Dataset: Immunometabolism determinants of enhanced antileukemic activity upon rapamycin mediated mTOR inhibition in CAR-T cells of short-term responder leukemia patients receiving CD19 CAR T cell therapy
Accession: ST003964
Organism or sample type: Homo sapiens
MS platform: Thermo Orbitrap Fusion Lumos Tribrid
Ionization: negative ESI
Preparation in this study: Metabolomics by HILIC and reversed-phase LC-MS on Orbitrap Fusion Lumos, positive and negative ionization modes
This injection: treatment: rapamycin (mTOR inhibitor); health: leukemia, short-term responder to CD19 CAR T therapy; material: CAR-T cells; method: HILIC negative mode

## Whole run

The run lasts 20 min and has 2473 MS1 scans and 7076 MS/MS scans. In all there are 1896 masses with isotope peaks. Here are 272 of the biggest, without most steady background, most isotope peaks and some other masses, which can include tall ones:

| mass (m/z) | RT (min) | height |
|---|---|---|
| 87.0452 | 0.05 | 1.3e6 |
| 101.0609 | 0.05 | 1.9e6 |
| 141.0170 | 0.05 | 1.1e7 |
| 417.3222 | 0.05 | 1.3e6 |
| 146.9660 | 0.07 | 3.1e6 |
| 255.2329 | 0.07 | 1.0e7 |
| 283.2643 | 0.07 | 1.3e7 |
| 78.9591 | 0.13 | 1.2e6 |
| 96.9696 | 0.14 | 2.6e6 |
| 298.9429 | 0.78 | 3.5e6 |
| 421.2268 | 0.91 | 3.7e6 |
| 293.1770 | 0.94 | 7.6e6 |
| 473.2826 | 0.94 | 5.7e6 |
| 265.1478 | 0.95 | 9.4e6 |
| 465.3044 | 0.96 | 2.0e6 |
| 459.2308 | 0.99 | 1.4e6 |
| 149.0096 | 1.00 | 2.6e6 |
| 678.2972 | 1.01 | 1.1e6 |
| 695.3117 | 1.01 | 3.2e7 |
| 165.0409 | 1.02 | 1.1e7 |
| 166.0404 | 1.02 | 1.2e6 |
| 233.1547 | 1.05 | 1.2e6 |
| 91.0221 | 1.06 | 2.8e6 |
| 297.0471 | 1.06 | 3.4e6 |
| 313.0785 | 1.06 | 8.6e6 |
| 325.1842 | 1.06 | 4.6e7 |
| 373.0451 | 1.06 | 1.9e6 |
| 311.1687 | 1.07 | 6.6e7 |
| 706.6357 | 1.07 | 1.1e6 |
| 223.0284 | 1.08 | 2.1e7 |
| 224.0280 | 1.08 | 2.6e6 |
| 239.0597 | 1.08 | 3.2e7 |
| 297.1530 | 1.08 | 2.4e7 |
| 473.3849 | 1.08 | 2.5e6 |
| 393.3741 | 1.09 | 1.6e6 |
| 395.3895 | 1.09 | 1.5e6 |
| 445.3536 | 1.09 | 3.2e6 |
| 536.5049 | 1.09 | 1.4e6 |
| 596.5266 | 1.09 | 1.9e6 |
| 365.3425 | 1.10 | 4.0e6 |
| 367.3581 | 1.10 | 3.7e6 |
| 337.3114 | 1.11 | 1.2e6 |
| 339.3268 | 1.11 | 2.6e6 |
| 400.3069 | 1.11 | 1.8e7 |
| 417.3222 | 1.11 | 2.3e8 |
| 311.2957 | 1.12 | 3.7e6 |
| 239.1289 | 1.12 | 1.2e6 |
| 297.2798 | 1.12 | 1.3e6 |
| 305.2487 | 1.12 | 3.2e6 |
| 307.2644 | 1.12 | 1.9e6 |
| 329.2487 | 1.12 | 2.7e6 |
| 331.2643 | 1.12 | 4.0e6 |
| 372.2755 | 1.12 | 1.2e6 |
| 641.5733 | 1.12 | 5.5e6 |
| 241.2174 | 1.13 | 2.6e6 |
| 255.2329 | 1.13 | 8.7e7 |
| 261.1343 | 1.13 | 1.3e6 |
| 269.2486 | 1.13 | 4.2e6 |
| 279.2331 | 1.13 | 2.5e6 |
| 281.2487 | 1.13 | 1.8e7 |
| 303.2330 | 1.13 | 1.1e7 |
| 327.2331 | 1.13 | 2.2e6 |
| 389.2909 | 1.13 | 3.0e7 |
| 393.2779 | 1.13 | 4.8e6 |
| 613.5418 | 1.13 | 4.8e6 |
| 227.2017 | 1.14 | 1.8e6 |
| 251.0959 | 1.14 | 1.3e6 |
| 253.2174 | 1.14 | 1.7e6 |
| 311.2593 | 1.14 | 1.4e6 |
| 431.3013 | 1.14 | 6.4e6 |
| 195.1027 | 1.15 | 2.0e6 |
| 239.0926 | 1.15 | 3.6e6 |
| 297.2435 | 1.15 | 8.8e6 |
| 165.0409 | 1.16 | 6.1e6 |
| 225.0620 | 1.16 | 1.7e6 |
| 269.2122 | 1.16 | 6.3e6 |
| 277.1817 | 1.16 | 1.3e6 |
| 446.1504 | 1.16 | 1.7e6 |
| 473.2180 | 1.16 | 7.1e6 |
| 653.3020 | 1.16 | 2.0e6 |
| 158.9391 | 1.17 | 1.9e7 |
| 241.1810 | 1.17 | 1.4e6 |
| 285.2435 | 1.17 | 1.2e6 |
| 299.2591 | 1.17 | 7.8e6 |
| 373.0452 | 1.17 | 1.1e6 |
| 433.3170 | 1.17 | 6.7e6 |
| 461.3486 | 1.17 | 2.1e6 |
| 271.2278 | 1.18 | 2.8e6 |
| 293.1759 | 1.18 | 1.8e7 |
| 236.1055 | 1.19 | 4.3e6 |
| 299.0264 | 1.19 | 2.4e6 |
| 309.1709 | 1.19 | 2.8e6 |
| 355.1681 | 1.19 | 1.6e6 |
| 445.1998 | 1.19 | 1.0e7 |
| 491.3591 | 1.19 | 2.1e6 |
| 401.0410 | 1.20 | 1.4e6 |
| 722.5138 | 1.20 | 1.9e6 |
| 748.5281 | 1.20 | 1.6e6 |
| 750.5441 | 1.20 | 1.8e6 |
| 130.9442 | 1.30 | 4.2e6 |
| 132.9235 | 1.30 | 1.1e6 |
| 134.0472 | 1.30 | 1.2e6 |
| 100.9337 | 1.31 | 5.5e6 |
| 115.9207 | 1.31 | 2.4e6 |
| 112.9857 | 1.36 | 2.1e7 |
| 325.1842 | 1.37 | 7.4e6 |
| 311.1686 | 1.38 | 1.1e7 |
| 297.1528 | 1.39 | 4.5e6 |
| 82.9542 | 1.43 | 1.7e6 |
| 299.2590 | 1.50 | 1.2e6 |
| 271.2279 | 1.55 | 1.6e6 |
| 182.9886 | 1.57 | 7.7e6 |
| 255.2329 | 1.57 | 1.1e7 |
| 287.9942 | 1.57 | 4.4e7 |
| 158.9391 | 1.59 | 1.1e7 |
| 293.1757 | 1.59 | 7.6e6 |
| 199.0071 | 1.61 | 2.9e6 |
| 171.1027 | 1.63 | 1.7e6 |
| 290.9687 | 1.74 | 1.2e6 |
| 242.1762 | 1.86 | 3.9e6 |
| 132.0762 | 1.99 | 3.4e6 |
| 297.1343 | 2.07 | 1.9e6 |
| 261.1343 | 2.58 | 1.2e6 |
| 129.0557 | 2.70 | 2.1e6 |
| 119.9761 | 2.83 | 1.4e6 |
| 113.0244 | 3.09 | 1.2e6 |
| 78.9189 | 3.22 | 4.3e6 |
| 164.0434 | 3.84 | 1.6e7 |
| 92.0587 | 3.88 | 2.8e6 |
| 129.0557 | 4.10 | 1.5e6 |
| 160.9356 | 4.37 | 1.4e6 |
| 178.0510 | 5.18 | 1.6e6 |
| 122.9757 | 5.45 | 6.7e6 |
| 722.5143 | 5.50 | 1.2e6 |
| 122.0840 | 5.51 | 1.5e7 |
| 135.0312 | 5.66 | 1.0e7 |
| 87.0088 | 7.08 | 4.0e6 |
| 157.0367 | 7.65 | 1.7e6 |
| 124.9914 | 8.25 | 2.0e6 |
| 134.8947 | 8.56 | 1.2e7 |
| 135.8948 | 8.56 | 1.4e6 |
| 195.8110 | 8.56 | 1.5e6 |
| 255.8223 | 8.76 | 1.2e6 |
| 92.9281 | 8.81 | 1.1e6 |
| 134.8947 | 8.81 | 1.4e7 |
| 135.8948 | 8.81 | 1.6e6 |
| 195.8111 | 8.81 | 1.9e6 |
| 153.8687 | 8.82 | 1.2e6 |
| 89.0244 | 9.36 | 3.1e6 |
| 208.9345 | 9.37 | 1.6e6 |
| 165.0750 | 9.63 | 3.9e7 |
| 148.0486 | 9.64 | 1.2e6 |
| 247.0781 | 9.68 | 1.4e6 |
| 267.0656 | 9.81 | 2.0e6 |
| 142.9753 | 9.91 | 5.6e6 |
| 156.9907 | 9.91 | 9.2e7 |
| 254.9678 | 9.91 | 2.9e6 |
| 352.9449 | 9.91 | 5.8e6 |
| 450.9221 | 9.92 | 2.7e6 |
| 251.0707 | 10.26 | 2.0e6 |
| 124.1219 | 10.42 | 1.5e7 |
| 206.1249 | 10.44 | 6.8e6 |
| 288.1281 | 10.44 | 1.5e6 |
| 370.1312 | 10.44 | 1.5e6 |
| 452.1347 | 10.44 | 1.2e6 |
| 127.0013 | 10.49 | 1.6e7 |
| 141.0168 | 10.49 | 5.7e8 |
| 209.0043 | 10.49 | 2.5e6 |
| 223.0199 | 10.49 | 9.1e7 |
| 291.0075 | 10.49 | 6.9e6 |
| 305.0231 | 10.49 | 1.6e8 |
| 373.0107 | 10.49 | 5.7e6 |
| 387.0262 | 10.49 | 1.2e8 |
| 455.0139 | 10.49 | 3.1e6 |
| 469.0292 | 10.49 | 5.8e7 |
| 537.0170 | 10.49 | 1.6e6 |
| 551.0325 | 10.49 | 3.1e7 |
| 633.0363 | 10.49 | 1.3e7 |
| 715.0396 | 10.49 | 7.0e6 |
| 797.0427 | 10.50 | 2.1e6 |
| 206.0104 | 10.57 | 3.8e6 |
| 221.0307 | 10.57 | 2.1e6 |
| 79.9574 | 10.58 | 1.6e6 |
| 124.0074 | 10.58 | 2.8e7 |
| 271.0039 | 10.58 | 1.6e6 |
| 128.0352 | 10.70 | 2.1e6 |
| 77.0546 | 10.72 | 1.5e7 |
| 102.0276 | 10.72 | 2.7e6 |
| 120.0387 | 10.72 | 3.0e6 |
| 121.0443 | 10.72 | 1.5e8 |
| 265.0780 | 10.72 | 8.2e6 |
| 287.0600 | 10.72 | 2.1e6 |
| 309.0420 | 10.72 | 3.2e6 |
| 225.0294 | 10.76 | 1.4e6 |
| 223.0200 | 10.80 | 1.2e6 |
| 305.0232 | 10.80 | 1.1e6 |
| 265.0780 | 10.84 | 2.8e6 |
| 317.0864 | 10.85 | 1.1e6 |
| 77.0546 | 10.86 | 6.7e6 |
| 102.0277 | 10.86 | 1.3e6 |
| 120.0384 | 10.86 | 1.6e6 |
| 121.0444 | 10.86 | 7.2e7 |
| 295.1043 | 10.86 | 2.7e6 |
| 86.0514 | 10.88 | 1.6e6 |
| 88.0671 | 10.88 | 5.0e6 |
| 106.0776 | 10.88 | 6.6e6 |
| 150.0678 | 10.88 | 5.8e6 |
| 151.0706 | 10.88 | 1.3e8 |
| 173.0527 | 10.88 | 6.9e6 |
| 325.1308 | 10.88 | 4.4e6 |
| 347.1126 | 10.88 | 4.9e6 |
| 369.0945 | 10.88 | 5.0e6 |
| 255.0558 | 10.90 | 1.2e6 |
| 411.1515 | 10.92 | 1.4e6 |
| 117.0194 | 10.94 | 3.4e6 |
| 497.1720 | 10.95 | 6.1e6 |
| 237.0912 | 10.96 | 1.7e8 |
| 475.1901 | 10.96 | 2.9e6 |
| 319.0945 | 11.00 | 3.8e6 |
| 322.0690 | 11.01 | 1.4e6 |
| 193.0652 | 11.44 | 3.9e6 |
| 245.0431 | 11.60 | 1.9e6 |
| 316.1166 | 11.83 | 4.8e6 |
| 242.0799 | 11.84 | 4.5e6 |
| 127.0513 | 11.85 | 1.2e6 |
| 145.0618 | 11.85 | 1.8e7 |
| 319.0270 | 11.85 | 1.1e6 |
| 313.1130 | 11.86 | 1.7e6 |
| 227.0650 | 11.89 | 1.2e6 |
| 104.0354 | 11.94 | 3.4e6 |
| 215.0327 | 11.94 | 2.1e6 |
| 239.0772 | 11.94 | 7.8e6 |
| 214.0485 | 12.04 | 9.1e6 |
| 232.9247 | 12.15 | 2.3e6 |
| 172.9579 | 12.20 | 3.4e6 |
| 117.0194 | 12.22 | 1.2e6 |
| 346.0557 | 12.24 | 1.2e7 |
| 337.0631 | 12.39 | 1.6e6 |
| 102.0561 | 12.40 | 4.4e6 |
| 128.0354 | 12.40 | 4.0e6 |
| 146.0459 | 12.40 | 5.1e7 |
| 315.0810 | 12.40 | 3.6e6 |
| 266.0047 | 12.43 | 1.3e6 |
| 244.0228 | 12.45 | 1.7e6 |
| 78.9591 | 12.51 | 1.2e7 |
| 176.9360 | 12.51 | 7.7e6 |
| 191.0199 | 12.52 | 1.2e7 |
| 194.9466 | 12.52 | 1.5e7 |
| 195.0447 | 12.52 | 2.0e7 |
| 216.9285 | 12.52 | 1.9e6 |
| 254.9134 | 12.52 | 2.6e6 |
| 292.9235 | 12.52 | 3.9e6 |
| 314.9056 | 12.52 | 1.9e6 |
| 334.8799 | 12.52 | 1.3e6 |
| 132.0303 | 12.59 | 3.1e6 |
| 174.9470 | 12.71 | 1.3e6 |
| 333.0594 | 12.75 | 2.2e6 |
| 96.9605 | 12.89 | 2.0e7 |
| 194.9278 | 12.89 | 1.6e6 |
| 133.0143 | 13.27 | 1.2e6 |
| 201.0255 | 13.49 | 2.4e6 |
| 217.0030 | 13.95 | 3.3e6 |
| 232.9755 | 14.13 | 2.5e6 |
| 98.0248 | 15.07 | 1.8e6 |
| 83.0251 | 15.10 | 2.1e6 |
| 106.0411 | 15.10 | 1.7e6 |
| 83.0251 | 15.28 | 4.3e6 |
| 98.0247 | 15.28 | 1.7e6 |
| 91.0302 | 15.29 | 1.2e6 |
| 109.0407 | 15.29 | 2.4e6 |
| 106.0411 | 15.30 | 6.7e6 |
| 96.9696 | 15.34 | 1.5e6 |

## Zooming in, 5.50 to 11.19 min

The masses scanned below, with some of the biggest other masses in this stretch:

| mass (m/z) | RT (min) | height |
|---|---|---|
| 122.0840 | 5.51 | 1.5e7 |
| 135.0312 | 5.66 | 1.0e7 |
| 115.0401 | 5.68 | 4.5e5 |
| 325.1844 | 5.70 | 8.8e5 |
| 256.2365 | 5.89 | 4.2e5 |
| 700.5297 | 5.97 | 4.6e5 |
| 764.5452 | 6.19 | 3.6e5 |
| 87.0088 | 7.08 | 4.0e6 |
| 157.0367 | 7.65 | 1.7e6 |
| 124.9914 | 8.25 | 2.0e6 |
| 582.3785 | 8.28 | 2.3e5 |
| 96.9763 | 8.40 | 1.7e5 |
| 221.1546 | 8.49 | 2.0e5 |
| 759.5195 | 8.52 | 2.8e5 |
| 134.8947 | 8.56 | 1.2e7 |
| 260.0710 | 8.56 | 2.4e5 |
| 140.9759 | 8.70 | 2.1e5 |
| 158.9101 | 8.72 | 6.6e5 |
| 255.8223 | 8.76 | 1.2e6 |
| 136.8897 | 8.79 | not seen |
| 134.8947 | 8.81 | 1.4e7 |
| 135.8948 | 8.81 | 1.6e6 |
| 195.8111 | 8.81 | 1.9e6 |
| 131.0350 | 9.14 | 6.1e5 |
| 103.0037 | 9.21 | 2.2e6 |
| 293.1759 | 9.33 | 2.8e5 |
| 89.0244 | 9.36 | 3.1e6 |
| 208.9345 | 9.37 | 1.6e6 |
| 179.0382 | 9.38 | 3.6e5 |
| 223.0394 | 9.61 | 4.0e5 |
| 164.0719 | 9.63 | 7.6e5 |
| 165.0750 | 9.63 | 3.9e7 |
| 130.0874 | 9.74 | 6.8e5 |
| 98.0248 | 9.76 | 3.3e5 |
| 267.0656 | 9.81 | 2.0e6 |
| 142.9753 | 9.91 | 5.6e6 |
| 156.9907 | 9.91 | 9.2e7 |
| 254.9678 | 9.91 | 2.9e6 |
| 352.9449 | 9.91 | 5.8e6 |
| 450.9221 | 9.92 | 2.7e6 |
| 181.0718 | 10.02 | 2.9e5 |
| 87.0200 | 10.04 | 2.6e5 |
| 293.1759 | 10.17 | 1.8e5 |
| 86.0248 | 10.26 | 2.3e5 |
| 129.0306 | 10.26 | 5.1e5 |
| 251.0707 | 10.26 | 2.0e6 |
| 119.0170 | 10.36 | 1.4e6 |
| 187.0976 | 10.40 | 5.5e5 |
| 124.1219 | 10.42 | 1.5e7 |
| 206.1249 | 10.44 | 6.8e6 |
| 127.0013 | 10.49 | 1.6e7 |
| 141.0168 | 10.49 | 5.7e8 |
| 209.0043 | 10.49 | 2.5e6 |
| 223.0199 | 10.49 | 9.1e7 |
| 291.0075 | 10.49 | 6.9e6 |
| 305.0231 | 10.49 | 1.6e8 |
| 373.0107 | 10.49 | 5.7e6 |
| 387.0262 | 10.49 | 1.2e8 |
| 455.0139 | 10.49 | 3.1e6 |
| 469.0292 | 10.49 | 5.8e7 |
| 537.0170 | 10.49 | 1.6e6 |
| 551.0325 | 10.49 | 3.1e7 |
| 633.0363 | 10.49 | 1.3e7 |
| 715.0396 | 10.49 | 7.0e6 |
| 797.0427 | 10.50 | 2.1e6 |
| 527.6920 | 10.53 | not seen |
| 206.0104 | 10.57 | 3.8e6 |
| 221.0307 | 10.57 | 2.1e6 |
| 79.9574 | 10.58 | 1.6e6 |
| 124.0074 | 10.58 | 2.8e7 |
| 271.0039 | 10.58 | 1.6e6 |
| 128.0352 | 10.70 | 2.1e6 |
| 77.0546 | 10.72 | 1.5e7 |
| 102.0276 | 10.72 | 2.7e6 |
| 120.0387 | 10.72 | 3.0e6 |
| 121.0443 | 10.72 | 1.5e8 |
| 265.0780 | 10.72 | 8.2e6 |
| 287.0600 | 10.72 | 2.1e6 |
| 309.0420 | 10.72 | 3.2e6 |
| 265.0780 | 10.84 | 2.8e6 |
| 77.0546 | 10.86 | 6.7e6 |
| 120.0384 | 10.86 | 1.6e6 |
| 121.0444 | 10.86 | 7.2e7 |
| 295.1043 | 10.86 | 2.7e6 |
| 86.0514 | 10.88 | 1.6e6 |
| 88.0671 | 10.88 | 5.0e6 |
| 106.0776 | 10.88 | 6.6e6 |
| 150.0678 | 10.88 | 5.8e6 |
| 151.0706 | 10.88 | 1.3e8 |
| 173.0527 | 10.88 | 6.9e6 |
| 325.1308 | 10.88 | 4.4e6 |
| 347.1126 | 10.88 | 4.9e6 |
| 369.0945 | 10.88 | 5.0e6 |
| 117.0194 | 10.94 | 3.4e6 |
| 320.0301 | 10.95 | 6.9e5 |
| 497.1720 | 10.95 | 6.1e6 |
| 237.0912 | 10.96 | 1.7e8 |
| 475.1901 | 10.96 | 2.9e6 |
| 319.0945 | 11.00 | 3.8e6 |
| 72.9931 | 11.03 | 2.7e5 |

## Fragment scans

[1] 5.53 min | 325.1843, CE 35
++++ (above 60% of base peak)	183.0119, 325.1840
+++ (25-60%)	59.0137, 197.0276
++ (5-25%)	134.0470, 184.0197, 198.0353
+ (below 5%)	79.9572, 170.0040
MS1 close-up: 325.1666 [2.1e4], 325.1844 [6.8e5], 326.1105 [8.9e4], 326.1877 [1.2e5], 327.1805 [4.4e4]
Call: Tentatively 4-dodecan-6-ylbenzenesulfonic acid, CCCCCCC(CCCCC)c1ccc(S(=O)(=O)O)cc1 or a related isomer (C18H30O3S, [M-H]-). Estimated probability 0.52.
Assigned peaks:
- 59.0137 = C2H3O2-
- 183.0119 = C8H7O3S-
- 184.0197 = C8H8O3S-•
- 197.0276 = C9H9O3S-
- 198.0353 = C9H10O3S-•
- 325.1840 = precursor

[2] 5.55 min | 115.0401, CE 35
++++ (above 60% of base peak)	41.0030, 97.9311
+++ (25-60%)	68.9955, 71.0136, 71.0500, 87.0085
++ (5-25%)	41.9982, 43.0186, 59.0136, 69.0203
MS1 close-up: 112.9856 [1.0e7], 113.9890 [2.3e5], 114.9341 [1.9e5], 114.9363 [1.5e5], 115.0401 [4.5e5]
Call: The ion is C5H7O3-. Estimated probability 0.98. The spectrum may be mixed.
Assigned peaks:
- 41.0030 = C2HO-
- 43.0186 = C2H3O-
- 59.0136 = C2H3O2-
- 71.0136 = C3H3O2-
- 71.0500 = C4H7O-
- 87.0085 = C3H3O3-

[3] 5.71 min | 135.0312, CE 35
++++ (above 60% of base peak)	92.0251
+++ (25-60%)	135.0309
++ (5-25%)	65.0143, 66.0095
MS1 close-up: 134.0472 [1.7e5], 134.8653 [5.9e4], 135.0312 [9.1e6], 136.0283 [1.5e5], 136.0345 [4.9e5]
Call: Ion C5H3N4O-, likely [M-H]- of C5H4N4O; structure open. Estimated probability 1.00. Class: Imidazopyrimidines.
Assigned peaks:
- 65.0143 = C3HN2-
- 92.0251 = C4H2N3-
- 135.0309 = precursor
Possible structures for C5H4N4O [M-H]- (probability):
- 0.26 Hypoxanthine, Oc1ncnc2nc[nH]c12
- 0.16 Allopurinol, Oc1ncnc2n[nH]cc12
- 0.05 2-Hydroxypurine, O=c1ncc2[nH]cnc2[nH]1
- 0.53 none of these

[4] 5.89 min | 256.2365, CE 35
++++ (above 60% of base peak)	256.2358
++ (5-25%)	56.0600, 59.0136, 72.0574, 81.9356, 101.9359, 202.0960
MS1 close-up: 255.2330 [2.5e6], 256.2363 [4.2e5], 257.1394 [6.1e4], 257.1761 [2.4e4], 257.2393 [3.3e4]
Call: The ion is C16H31O2-. The selected precursor is its M+1 isotope peak.

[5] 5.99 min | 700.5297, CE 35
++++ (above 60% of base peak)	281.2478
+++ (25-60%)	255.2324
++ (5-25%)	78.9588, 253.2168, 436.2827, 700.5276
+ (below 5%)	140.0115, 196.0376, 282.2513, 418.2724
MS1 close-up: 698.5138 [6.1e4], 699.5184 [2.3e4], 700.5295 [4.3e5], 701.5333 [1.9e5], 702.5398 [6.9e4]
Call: Ion C39H75NO7P-, likely [M-H]- of C39H76NO7P; structure open. Estimated probability 0.99.
Assigned peaks:
- 78.9588 = O3P-
- 253.2168 = C16H29O2-
- 255.2324 = C16H31O2-
- 281.2478 = C18H33O2-
- 436.2827 = C21H43NO6P-
- 700.5276 = precursor

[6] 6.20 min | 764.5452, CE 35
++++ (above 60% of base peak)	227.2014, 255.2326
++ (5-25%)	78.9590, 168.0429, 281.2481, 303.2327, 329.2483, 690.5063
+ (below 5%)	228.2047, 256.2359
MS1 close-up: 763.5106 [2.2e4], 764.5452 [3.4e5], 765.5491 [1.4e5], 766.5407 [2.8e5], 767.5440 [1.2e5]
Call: [M+CH3COO]- of PC 14:0_16:0, C38H76NO8P (rule-based lipid annotation). The spectrum gives chain length, not branching or attachment site.
Assigned peaks:
- 78.9590 = O3P-
- 168.0429 = C4H11NO4P-
- 227.2014 = C14H27O2-
- 255.2326 = C16H31O2-
- 281.2481 = C18H33O2-
- 303.2327 = C20H31O2-
- 329.2483 = C22H33O2-
- 690.5063 = C37H73NO8P-

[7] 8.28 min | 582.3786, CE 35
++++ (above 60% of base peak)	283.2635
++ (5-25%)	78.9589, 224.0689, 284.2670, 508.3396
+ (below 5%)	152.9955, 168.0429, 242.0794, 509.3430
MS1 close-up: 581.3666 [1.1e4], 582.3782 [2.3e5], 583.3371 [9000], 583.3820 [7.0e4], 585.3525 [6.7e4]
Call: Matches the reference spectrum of LPC 18:0: C26H54NO7P, ion [M+CH3COO]-. The spectrum gives chain length, not branching or attachment site.
Assigned peaks:
- 78.9589 = O3P-
- 152.9955 = C3H6O5P-
- 168.0429 = C4H11NO4P-
- 224.0689 = C7H15NO5P-
- 242.0794 = C7H17NO6P-
- 283.2635 = C18H35O2-
- 508.3396 = C25H51NO7P-

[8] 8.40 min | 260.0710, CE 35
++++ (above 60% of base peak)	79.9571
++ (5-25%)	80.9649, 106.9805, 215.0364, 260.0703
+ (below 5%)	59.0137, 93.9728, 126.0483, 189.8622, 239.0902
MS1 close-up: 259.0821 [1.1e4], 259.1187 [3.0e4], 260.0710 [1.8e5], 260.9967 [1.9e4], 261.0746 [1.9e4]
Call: Ion C9H14N3O4S-, likely [M-H]- of C9H15N3O4S; structure open. Estimated probability 0.96.
Assigned peaks:
- 59.0137 = C2H3O2-
- 80.9649 = HO3S-
- 106.9805 = C2H3O3S-
- 215.0364 = C7H9N3O3S-•
- 260.0703 = precursor

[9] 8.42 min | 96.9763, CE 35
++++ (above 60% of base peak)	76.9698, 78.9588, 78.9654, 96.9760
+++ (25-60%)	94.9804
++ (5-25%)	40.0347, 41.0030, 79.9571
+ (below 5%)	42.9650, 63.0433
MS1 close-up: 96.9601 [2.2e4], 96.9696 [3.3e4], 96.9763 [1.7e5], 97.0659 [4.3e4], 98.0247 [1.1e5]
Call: Reads as inorganic or metal-containing ion. Estimated probability 0.80.

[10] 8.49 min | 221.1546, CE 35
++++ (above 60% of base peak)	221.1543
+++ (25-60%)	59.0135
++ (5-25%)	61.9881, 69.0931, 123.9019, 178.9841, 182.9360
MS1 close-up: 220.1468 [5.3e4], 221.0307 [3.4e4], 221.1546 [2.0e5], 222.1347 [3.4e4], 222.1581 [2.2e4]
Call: The ion is C14H21O2-.

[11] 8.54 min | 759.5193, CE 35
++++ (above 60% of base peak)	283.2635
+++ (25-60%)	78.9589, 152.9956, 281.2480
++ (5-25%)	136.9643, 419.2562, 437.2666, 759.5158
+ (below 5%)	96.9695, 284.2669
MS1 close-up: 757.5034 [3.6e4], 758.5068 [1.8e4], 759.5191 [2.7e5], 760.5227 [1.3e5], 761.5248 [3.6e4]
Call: Ion C41H76O10P-, likely [M-H]- of C41H77O10P; structure open. Estimated probability 0.94.
Assigned peaks:
- 78.9589 = O3P-
- 136.9643 = C2H2O5P-
- 152.9956 = C3H6O5P-
- 281.2480 = C18H33O2-
- 283.2635 = C18H35O2-
- 419.2562 = C21H40O6P-
- 437.2666 = C21H42O7P-
- 759.5158 = precursor

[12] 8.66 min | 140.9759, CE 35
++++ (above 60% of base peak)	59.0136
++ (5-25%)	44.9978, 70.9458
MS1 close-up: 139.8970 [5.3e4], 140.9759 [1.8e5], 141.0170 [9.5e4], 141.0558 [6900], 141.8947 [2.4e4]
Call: Candidate ion formulas, none certain: C3H3ClFO3- 1.00. Top candidate: [M-H]- of C3H4ClFO3. Under C3H3ClFO3-: assigned ions: 59.0136 C2H3O2-, 44.9978 CHO2-. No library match.

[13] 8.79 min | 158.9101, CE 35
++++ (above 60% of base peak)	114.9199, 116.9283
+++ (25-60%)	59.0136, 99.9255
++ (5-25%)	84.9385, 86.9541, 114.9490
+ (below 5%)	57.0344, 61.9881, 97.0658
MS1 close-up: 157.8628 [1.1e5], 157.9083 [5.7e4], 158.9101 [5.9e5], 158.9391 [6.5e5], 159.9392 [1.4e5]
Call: Reads as inorganic or metal-containing ion. Estimated probability 0.80. The spectrum may be mixed.

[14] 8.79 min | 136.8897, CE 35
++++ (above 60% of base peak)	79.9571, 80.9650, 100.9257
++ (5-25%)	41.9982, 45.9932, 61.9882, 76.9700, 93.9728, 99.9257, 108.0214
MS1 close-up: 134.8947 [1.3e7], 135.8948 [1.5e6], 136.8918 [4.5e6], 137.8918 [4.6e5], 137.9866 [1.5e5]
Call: Reads as inorganic or metal-containing ion. Estimated probability 0.80.

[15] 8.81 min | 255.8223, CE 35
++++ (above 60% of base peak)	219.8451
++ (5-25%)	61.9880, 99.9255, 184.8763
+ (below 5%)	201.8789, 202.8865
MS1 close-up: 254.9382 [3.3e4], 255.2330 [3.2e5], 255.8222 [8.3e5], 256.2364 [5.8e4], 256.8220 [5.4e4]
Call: Reads as inorganic or metal-containing ion. A better scan would help confirm this. Estimated probability 0.78.

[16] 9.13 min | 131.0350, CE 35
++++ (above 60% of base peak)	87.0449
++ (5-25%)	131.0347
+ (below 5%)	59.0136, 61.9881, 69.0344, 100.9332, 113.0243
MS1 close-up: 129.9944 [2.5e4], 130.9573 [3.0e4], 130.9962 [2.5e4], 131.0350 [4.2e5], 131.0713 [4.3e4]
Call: The ion is C5H7O4-. Estimated probability 1.00.
Assigned peaks:
- 87.0449 = C4H7O2-
- 131.0347 = precursor

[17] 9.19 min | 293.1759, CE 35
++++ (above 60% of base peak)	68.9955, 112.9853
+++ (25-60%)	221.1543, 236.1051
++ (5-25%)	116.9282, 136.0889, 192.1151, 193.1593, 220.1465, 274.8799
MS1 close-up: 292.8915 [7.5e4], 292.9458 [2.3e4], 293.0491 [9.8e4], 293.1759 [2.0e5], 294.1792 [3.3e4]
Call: Ion C17H25O4-, likely [M-H]- of C17H26O4; structure open. Some main peaks are unassigned, so the spectrum may be mixed. The spectrum may be mixed.

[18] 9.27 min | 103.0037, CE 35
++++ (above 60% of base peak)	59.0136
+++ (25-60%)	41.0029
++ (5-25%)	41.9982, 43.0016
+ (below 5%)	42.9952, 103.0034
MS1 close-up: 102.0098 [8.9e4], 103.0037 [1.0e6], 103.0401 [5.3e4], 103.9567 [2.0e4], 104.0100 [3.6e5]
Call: Neutral losses: CO2 to 59.0136. By mass alone: 59.0136 C2H3O2-, 41.0029 C2HO-. Formula: undetermined. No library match.

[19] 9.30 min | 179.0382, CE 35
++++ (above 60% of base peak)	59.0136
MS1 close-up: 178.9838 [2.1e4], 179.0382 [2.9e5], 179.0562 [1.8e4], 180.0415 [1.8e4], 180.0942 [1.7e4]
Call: Ion C6H11O4S-, likely [M-H]- of C6H12O4S; structure open. Estimated probability 0.93.
Assigned peaks:
- 59.0136 = C2H3O2-

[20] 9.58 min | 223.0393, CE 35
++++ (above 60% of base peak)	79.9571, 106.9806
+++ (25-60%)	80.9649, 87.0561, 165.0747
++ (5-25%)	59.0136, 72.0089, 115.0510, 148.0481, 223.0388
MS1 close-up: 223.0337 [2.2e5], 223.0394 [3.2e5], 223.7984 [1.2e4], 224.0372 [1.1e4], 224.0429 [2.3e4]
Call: Ion C6H11N2O5S-, likely [M-H]- of C6H12N2O5S; structure open. Estimated probability 0.97.
Assigned peaks:
- 59.0136 = C2H3O2-
- 72.0089 = C2H2NO2-
- 80.9649 = HO3S-
- 87.0561 = C3H7N2O-
- 106.9806 = C2H3O3S-
- 115.0510 = C4H7N2O2-
- 223.0388 = precursor

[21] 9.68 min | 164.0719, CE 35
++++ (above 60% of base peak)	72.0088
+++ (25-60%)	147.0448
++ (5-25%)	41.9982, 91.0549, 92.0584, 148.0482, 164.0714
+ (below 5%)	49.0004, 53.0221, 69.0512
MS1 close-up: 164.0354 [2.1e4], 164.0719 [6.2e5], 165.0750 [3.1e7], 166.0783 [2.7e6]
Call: Neutral losses: NH3 to 147.0448. By mass alone: 91.0549 C7H7-, 72.0088 C2H2NO2-. Formula: undetermined. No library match.

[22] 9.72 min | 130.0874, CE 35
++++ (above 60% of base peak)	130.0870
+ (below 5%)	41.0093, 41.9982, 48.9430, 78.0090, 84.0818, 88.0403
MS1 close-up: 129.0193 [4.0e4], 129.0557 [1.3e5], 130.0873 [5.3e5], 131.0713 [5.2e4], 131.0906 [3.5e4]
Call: The ion is C6H12NO2-. Estimated probability 1.00.
Assigned peaks:
- 41.9982 = CNO-
- 84.0818 = C5H10N-
- 88.0403 = C3H6NO2-
- 130.0870 = precursor

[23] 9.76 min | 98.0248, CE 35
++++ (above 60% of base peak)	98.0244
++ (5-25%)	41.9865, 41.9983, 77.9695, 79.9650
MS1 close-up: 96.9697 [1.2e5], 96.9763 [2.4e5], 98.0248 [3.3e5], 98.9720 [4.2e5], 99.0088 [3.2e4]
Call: The ion is C4H4NO2-.

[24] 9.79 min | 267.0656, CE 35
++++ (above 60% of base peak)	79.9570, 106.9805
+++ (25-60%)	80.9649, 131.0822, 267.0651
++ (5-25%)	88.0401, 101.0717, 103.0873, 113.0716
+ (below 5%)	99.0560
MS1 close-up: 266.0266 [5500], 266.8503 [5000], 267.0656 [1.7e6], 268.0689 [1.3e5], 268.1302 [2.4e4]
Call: Ion C8H15N2O6S-, likely [M-H]- of C8H16N2O6S; structure open. Estimated probability 0.98.
Assigned peaks:
- 80.9649 = HO3S-
- 88.0401 = C3H6NO2-
- 99.0560 = C4H7N2O-
- 101.0717 = C4H9N2O-
- 103.0873 = C4H11N2O-
- 106.9805 = C2H3O3S-
- 113.0716 = C5H9N2O-
- 131.0822 = C5H11N2O2-
- 267.0651 = precursor
Possible structures for C8H16N2O6S [M-H]- (probability):
- 0.48 O=CN(CCO)CCN(C=O)CCS(=O)(=O)O
- 0.52 none of these

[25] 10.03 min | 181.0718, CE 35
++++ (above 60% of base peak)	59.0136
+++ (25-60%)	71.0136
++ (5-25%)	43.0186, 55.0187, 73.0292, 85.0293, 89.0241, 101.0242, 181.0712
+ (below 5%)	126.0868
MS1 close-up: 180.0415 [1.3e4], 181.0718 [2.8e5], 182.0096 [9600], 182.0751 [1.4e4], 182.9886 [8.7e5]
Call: Tentative: Mannitol (C6H14O6, [M-H]-), OCC(O)C(O)C(O)C(O)CO, or a close isomer.
Assigned peaks:
- 43.0186 = C2H3O-
- 55.0187 = C3H3O-
- 59.0136 = C2H3O2-
- 71.0136 = C3H3O2-
- 73.0292 = C3H5O2-
- 85.0293 = C4H5O2-
- 89.0241 = C3H5O3-
- 101.0242 = C4H5O3-
- 181.0712 = precursor

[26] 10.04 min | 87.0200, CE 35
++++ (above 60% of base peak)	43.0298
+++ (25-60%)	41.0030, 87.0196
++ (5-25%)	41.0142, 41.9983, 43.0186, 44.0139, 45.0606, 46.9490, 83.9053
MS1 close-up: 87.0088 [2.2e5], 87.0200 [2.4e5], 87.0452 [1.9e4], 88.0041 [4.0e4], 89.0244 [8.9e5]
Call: The ion is C2H3N2O2-. Estimated probability 0.99.
Assigned peaks:
- 41.9983 = CNO-
- 44.0139 = CH2NO-
- 87.0196 = precursor

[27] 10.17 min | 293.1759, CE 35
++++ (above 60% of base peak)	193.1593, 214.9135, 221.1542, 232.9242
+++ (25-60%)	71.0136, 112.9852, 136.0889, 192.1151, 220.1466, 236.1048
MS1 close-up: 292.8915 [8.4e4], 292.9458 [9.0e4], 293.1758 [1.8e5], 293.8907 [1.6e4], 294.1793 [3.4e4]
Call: The ion is C17H25O4-. Estimated probability 1.00. The spectrum may be mixed.
Assigned peaks:
- 71.0136 = C3H3O2-
- 136.0889 = C9H12O-•
- 192.1151 = C12H16O2-•
- 193.1593 = C13H21O-
- 220.1466 = C14H20O2-•
- 221.1542 = C14H21O2-
- 236.1048 = C13H16O4-•

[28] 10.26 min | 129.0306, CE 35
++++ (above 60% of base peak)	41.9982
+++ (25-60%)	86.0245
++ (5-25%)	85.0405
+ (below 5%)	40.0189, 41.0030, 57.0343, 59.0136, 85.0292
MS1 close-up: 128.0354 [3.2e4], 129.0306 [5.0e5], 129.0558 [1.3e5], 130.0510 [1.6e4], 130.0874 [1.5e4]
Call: The ion is C4H5N2O3-. Estimated probability 1.00. Class: Carboxylic acids and derivatives.
Assigned peaks:
- 40.0189 = C2H2N-
- 41.9982 = CNO-
- 85.0405 = C3H5N2O-
- 86.0245 = C3H4NO2-

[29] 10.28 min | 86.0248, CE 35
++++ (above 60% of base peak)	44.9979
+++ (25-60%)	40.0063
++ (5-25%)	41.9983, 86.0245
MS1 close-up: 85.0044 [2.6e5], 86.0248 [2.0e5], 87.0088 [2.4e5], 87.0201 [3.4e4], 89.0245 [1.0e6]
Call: The ion is C3H4NO2-. Estimated probability 0.99.
Assigned peaks:
- 41.9983 = CNO-
- 44.9979 = CHO2-
- 86.0245 = precursor

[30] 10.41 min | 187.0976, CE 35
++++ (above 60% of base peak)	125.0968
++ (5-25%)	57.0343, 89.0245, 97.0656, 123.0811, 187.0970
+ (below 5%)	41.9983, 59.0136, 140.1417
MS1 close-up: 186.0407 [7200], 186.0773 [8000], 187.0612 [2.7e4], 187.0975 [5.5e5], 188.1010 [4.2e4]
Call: [M-H]- of C9H16O4, probably Azelaic acid, O=C(O)CCCCCCCC(=O)O. Estimated probability 0.90.
Assigned peaks:
- 57.0343 = C3H5O-
- 89.0245 = C3H5O3-
- 97.0656 = C6H9O-
- 123.0811 = C8H11O-
- 125.0968 = C8H13O-
- 187.0970 = precursor
Possible structures for C9H16O4 [M-H]- (probability):
- 0.90 Azelaic acid, O=C(O)CCCCCCCC(=O)O
- 0.10 none of these

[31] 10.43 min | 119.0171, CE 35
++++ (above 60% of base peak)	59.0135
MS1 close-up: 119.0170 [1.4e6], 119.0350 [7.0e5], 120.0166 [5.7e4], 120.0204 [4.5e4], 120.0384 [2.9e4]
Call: The ion is C4H7O2S-. Another ion of the same compound would help confirm this. Estimated probability 0.95.
Assigned peaks:
- 59.0135 = C2H3O2-

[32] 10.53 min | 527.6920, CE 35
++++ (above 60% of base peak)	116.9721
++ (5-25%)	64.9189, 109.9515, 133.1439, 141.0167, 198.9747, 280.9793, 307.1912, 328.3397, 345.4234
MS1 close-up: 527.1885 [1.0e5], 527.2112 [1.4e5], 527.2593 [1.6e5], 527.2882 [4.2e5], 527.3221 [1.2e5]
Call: Reads as inorganic or metal-containing ion. Estimated probability 0.65.

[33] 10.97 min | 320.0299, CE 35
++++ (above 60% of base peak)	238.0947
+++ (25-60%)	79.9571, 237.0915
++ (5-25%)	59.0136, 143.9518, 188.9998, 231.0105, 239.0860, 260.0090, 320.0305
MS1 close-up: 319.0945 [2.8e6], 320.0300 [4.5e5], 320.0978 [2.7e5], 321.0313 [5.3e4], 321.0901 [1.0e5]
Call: Neutral losses: C2H4O2 to 260.0090. By mass alone: 59.0136 C2H3O2-. Formula: undetermined. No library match.

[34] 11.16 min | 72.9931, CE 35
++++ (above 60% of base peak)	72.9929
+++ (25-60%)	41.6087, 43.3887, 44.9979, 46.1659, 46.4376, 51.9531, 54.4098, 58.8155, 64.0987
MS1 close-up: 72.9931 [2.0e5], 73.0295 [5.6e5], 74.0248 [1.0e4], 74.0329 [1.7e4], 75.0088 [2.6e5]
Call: The ion is C2HO3-. The spectrum may be mixed.

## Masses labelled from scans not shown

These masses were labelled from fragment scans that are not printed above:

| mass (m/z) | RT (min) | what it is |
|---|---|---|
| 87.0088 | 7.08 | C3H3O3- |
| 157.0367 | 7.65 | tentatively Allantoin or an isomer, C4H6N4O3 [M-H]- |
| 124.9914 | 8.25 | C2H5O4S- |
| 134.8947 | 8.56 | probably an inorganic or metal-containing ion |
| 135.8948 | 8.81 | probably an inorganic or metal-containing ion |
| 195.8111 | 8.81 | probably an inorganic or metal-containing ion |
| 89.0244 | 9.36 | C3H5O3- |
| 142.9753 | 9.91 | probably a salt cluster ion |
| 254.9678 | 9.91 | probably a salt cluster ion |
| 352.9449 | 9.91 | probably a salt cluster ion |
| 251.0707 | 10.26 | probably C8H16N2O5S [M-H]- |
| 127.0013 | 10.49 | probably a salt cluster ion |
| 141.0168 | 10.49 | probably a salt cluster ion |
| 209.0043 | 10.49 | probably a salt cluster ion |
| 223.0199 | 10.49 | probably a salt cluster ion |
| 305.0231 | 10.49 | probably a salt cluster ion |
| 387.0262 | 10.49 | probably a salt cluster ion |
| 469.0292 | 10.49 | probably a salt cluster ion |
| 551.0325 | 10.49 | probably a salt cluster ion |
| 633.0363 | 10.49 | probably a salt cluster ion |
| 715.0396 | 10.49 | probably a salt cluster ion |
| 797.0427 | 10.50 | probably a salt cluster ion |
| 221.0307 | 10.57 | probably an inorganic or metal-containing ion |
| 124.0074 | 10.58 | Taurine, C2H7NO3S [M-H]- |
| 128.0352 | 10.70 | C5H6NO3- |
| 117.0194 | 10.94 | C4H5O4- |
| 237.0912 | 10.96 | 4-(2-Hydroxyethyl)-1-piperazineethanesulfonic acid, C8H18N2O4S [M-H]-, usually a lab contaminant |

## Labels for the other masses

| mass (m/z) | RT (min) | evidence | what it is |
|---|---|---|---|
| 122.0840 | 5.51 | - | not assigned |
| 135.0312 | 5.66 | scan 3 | probably C5H4N4O [M-H]- |
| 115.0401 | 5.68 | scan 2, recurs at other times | C5H7O3- (the spectrum may be mixed) (perhaps background, or a peak's tail) |
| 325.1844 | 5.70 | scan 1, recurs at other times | tentatively 4-dodecan-6-ylbenzenesulfonic acid or an isomer, C18H30O3S [M-H]-, usually a lab contaminant (perhaps background, or a peak's tail) |
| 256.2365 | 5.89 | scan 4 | perhaps an isotope peak of C16H31O2- |
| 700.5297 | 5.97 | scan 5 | probably C39H76NO7P [M-H]- |
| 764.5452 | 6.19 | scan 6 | PC 14:0_16:0, C38H76NO8P [M+CH3COO]- |
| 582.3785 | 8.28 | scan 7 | putatively LPC 18:0, C26H54NO7P [M+CH3COO]- |
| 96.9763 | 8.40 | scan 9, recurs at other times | probably an inorganic or metal-containing ion (perhaps background, or a peak's tail) |
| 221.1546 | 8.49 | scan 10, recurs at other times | probably C14H21O2- (perhaps background, or a peak's tail) |
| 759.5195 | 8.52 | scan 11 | probably C41H77O10P [M-H]- |
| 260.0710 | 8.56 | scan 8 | probably C9H15N3O4S [M-H]- |
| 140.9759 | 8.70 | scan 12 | not assigned |
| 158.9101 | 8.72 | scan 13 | probably an inorganic or metal-containing ion |
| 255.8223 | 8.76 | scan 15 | probably an inorganic or metal-containing ion |
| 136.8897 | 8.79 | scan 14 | probably an inorganic or metal-containing ion (not in the survey scan, so doubtful) |
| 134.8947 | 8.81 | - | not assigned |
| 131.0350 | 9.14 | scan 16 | C5H7O4- |
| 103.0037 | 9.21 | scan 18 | not assigned |
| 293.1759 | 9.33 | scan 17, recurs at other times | probably C17H26O4 [M-H]- (the spectrum may be mixed) (perhaps background, or a peak's tail) |
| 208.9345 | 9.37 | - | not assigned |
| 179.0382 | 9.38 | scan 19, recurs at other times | probably C6H12O4S [M-H]- (perhaps background, or a peak's tail) |
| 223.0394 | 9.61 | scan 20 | probably C6H12N2O5S [M-H]- |
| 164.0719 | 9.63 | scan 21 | not assigned |
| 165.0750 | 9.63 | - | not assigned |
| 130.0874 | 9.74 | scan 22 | C6H12NO2- |
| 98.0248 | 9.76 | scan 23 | probably C4H4NO2- |
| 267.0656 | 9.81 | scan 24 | probably C8H16N2O6S [M-H]- |
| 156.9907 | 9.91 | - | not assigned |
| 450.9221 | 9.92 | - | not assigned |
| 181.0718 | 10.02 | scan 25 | tentatively Mannitol or an isomer, C6H14O6 [M-H]- |
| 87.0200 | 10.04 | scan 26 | C2H3N2O2- |
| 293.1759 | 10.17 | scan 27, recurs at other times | C17H25O4- (the spectrum may be mixed) (perhaps background, or a peak's tail) |
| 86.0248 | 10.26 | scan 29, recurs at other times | C3H4NO2- (perhaps background, or a peak's tail) |
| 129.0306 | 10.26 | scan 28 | C4H5N2O3- |
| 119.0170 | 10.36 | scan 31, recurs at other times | probably C4H7O2S- (perhaps background, or a peak's tail) |
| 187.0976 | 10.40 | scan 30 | likely Azelaic acid, C9H16O4 [M-H]- |
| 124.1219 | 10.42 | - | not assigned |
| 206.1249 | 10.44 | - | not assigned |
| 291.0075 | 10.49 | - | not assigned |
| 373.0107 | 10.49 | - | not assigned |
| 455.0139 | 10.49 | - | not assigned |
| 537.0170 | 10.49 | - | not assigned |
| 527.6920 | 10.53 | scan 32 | probably an inorganic or metal-containing ion (not in the survey scan, so doubtful) |
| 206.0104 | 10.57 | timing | probably [M-H+CH3COONa]- of the molecule that gives 124.0074 (Taurine) |
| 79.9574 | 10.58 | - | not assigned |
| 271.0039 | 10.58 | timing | probably [2M+Na-2H]- of the molecule that gives 124.0074 (Taurine) |
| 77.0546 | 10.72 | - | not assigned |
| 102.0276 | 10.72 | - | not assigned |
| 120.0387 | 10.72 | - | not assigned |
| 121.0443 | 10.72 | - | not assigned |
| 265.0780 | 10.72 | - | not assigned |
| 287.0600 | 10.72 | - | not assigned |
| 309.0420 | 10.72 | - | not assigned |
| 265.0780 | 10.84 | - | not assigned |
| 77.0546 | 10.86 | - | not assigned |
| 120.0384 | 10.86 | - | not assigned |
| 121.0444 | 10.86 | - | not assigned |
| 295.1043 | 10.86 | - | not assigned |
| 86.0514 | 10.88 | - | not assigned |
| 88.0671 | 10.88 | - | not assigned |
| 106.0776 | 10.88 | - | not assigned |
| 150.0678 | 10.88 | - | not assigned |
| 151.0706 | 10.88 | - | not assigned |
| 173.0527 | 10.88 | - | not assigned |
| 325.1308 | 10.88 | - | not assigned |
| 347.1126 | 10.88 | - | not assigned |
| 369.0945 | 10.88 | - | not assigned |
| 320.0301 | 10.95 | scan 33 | not assigned |
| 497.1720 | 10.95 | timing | probably [2M+Na-2H]- of the molecule that gives 237.0912 (C8H18N2O4S), usually a lab contaminant |
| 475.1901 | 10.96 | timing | probably [2M-H]- of the molecule that gives 237.0912 (C8H18N2O4S), usually a lab contaminant |
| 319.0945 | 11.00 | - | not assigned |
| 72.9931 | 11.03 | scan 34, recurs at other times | probably C2HO3- (the spectrum may be mixed) (perhaps background, or a peak's tail) |

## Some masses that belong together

- At 10.58 min, 3 masses probably come from one molecule, Taurine (C2H7NO3S): 124.0074 [M-H]-, 206.0104 [M-H+CH3COONa]- and 271.0039 [2M+Na-2H]-.
- At 10.96 min, 3 masses probably come from one molecule, 4-(2-Hydroxyethyl)-1-piperazineethanesulfonic acid (C8H18N2O4S), usually a lab contaminant: 237.0912 [M-H]-, 475.1901 [2M-H]- and 497.1720 [2M+Na-2H]-.